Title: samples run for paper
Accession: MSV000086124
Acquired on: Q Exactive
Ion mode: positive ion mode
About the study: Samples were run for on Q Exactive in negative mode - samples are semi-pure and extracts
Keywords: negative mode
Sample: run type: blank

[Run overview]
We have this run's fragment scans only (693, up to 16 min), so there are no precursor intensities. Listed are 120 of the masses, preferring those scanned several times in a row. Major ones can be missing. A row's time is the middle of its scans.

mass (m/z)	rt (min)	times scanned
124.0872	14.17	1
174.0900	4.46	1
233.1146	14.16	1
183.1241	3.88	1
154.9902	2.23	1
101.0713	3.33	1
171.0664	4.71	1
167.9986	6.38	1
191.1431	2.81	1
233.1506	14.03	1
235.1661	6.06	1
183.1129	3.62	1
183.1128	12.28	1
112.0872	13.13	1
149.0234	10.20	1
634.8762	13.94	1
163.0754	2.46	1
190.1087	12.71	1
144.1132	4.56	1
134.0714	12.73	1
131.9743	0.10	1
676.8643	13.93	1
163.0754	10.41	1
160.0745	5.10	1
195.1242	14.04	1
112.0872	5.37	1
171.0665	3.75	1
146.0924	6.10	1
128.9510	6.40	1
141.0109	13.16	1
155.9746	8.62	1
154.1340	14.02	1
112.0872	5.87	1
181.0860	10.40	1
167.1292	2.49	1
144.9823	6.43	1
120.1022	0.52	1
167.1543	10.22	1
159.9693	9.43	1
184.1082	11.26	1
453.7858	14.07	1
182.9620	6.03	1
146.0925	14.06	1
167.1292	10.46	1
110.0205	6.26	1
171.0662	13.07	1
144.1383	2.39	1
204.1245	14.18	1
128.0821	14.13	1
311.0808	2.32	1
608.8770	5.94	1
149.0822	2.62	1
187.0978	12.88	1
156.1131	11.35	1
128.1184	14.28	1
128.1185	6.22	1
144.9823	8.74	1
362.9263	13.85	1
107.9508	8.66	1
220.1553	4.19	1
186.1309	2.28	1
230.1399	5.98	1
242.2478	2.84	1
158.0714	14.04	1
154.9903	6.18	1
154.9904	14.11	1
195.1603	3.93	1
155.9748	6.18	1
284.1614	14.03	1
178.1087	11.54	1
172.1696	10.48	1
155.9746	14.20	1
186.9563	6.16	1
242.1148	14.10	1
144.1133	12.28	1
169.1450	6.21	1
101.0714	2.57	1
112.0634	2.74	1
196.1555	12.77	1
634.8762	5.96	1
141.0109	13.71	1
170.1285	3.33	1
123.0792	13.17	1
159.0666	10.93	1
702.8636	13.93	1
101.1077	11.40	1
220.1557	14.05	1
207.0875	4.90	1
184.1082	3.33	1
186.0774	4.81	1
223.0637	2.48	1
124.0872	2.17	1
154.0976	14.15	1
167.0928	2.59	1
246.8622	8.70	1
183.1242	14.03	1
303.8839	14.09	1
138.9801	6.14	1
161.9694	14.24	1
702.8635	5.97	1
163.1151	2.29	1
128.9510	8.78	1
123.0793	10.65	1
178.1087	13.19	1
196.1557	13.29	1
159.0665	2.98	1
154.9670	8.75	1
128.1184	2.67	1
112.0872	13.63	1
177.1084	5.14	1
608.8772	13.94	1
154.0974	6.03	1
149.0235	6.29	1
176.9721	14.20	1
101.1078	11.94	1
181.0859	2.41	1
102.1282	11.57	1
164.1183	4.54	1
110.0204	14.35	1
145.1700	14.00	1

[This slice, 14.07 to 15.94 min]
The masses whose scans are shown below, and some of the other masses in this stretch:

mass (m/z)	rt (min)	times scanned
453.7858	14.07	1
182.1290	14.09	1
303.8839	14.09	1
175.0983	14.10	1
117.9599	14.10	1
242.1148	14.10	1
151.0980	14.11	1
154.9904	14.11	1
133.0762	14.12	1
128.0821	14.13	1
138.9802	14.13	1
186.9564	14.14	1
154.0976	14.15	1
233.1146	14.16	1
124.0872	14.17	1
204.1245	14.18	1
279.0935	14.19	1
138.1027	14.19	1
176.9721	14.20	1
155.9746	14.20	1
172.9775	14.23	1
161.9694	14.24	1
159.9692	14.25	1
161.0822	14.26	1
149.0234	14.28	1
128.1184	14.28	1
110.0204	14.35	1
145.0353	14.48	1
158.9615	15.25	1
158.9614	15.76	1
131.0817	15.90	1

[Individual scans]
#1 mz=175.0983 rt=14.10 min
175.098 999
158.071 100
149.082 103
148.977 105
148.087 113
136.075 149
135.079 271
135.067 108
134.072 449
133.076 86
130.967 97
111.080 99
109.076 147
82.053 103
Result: Best ion formula, uncertain: C9H11N4+. (p = 0.88).
Peak formulas, by exact mass: 109.076 C6H9N2+; 133.076 C8H9N2+; 134.072 C7H8N3+; 135.067 C6H7N4+; 148.087 C8H10N3+; 149.082 C7H9N4+; 158.071 C9H8N3+; 175.098 C9H11N4+ (precursor)

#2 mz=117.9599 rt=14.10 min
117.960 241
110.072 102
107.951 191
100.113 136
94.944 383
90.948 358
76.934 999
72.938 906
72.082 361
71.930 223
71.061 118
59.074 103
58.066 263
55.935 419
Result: Likely inorganic or metal-containing ion. (p = 0.80)

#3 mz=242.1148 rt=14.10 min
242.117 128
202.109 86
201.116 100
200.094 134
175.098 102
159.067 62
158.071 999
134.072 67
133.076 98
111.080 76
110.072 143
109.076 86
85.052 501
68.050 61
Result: Best ion formula, uncertain: C11H12N7+. (p = 0.64).
Peak formulas, by exact mass: 68.050 C4H6N+; 109.076 C6H9N2+; 110.072 C5H8N3+; 133.076 C8H9N2+; 134.072 C7H8N3+; 158.071 C9H8N3+; 159.067 C8H7N4+; 175.098 C9H11N4+; 200.094 C10H10N5+; 202.109 C10H12N5+; 242.117 C11H12N7+ (precursor)

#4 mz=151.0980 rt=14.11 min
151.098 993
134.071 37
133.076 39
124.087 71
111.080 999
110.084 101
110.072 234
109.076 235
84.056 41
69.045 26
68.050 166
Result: Ion formula C7H11N4+; adduct and structure open. (p = 0.99).
Peak formulas, by exact mass: 68.050 C4H6N+; 84.056 C3H6N3+; 109.076 C6H9N2+; 110.072 C5H8N3+; 124.087 C6H10N3+; 151.098 C7H11N4+ (precursor)

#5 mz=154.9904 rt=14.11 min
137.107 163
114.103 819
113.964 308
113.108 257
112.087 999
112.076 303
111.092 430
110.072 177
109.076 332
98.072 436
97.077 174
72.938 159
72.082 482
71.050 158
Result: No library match. No formula scored well.

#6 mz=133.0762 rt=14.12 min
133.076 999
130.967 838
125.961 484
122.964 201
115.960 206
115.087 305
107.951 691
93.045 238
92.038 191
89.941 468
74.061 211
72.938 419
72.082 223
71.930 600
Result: Best ion formula, uncertain: C8H9N2+. Another ion of the same compound would help confirm this. Some main peaks are unassigned, so the spectrum may be mixed.

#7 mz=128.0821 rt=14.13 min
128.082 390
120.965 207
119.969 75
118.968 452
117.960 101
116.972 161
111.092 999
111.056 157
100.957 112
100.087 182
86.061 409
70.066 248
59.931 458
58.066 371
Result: Likely formula C5H9N3O ([M+H]+, ion C5H10N3O+). Some main peaks are unassigned, so the spectrum may be mixed.

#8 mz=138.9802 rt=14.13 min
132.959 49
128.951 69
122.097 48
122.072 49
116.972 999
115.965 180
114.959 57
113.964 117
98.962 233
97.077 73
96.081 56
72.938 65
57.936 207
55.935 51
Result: Likely inorganic or metal-containing ion. (p = 0.80)

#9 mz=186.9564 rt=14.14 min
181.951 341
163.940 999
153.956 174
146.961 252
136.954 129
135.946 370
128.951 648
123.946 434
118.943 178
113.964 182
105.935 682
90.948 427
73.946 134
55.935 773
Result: Likely inorganic or metal-containing ion. (p = 0.80)

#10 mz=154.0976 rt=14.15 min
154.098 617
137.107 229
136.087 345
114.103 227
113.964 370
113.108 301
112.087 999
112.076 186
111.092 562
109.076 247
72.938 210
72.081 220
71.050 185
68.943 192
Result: Likely formula C7H11N3O ([M+H]+, ion C7H12N3O+). (p = 0.87).
Structure candidates for C7H11N3O [M+H]+, most likely first: N-Acetylhistamine, CC(=O)NCCc1c[nH]cn1: 0.25; not listed: 0.75
Peak formulas, by exact mass: 71.050 C4H7O+; 72.081 C4H10N+; 109.076 C6H9N2+; 111.092 C6H11N2+; 112.076 C6H10NO+; 112.087 C5H10N3+; 136.087 C7H10N3+; 154.098 C7H12N3O+ (precursor)

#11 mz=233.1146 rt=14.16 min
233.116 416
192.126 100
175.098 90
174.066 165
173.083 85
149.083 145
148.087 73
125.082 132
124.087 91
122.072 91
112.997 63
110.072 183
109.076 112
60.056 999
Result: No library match. No formula scored well.

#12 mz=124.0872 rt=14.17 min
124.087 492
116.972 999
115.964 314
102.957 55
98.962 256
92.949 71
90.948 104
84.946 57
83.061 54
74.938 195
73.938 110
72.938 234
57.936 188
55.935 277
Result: Likely inorganic or metal-containing ion. (p = 0.80)

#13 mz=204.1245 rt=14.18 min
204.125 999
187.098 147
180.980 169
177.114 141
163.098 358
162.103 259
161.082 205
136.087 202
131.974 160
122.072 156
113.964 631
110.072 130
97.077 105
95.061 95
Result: Best ion formula, uncertain: C10H14N5+. This spectrum alone may not be enough to confirm it. (p = 0.72).
Peak formulas, by exact mass: 95.061 C5H7N2+; 97.077 C5H9N2+; 110.072 C5H8N3+; 122.072 C6H8N3+; 136.087 C7H10N3+; 161.082 C8H9N4+; 162.103 C9H12N3+; 163.098 C8H11N4+; 187.098 C10H11N4+; 204.125 C10H14N5+ (precursor)

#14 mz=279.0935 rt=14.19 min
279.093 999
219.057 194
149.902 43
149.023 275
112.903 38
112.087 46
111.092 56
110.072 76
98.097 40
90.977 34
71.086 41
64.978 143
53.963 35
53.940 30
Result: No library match. No formula scored well. Low-mass fragments fit 98.097 C6H12N+, 71.086 C5H11+.

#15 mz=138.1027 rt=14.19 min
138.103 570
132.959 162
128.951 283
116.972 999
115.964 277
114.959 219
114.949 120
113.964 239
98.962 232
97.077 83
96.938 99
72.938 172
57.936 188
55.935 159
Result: Best ion formula, uncertain: C7H12N3+. This spectrum alone may not be enough to confirm it. Some main peaks are unassigned, so the spectrum may be mixed.

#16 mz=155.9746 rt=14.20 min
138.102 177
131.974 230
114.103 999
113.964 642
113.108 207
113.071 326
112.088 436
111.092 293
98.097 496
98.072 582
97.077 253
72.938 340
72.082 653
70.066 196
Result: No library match. No formula scored well. Neutral losses: C2H2O to 113.964.

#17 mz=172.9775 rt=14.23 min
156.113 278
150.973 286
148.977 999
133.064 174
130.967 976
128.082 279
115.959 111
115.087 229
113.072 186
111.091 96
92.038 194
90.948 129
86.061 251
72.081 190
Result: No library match. No formula scored well. Neutral losses: C2H2O to 130.967.

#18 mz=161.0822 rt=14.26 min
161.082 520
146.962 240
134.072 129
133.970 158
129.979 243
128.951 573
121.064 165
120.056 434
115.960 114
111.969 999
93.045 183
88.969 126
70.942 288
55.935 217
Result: Best ion formula, uncertain: C8H9N4+. This spectrum alone may not be enough to confirm it. Some main peaks are unassigned, so the spectrum may be mixed.

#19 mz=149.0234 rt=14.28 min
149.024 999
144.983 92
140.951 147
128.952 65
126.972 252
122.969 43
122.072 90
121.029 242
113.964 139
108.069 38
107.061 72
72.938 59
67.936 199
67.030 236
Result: Best ion formula, uncertain: C8H5O3+.

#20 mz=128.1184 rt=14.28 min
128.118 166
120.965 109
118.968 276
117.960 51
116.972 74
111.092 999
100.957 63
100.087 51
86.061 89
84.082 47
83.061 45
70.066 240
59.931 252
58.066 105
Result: Likely formula C6H13N3 ([M+H]+, ion C6H14N3+). (p = 0.85).
Peak formulas, by exact mass: 58.066 C3H8N+; 70.066 C4H8N+; 83.061 C4H7N2+; 84.082 C5H10N+; 100.087 C4H10N3+; 111.092 C6H11N2+; 128.118 C6H14N3+ (precursor)

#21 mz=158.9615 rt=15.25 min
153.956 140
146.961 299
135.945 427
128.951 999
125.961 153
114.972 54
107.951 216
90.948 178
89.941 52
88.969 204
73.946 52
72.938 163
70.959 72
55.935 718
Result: Likely salt cluster ion. (p = 0.80)

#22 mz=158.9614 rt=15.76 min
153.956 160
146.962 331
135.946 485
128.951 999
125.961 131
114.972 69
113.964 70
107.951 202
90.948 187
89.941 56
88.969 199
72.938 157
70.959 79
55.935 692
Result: Likely salt cluster ion. (p = 0.80)

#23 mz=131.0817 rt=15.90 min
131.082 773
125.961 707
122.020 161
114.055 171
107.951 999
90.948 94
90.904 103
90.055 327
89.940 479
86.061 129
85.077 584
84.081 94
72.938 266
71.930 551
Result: Best ion formula, uncertain: C5H11N2O2+. Some main peaks are unassigned, so the spectrum may be mixed.

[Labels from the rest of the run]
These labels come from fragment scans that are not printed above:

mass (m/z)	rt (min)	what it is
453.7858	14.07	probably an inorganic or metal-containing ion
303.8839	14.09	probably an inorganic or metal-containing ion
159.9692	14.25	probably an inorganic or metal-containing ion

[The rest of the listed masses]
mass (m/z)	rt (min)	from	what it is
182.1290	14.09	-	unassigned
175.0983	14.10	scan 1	tentatively C9H11N4+
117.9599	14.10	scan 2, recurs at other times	probably an inorganic or metal-containing ion (perhaps background, or a peak's tail)
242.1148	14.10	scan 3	tentatively C11H12N7+
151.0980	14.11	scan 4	C7H11N4+
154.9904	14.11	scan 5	unassigned
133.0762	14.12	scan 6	tentatively C8H9N2+ (the spectrum may be mixed)
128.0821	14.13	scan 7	probably C5H9N3O [M+H]+ (the spectrum may be mixed)
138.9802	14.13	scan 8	probably an inorganic or metal-containing ion
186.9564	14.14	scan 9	probably an inorganic or metal-containing ion
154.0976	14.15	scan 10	probably C7H11N3O [M+H]+
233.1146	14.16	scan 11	unassigned
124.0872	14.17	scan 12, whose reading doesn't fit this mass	unassigned
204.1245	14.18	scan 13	tentatively C10H14N5+
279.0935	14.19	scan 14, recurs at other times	unassigned (perhaps background, or a peak's tail)
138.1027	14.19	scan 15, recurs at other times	tentatively C7H12N3+ (the spectrum may be mixed) (perhaps background, or a peak's tail)
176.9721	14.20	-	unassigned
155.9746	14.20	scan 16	unassigned
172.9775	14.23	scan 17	unassigned
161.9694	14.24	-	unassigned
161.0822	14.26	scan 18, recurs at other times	tentatively C8H9N4+ (the spectrum may be mixed) (perhaps background, or a peak's tail)
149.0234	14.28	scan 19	tentatively C8H5O3+
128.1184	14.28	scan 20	probably C6H13N3 [M+H]+
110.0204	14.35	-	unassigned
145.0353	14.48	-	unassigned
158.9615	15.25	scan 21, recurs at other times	probably a salt cluster ion (perhaps background, or a peak's tail)
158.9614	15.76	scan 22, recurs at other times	probably a salt cluster ion (perhaps background, or a peak's tail)
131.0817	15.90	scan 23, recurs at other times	tentatively C5H11N2O2+ (the spectrum may be mixed) (perhaps background, or a peak's tail)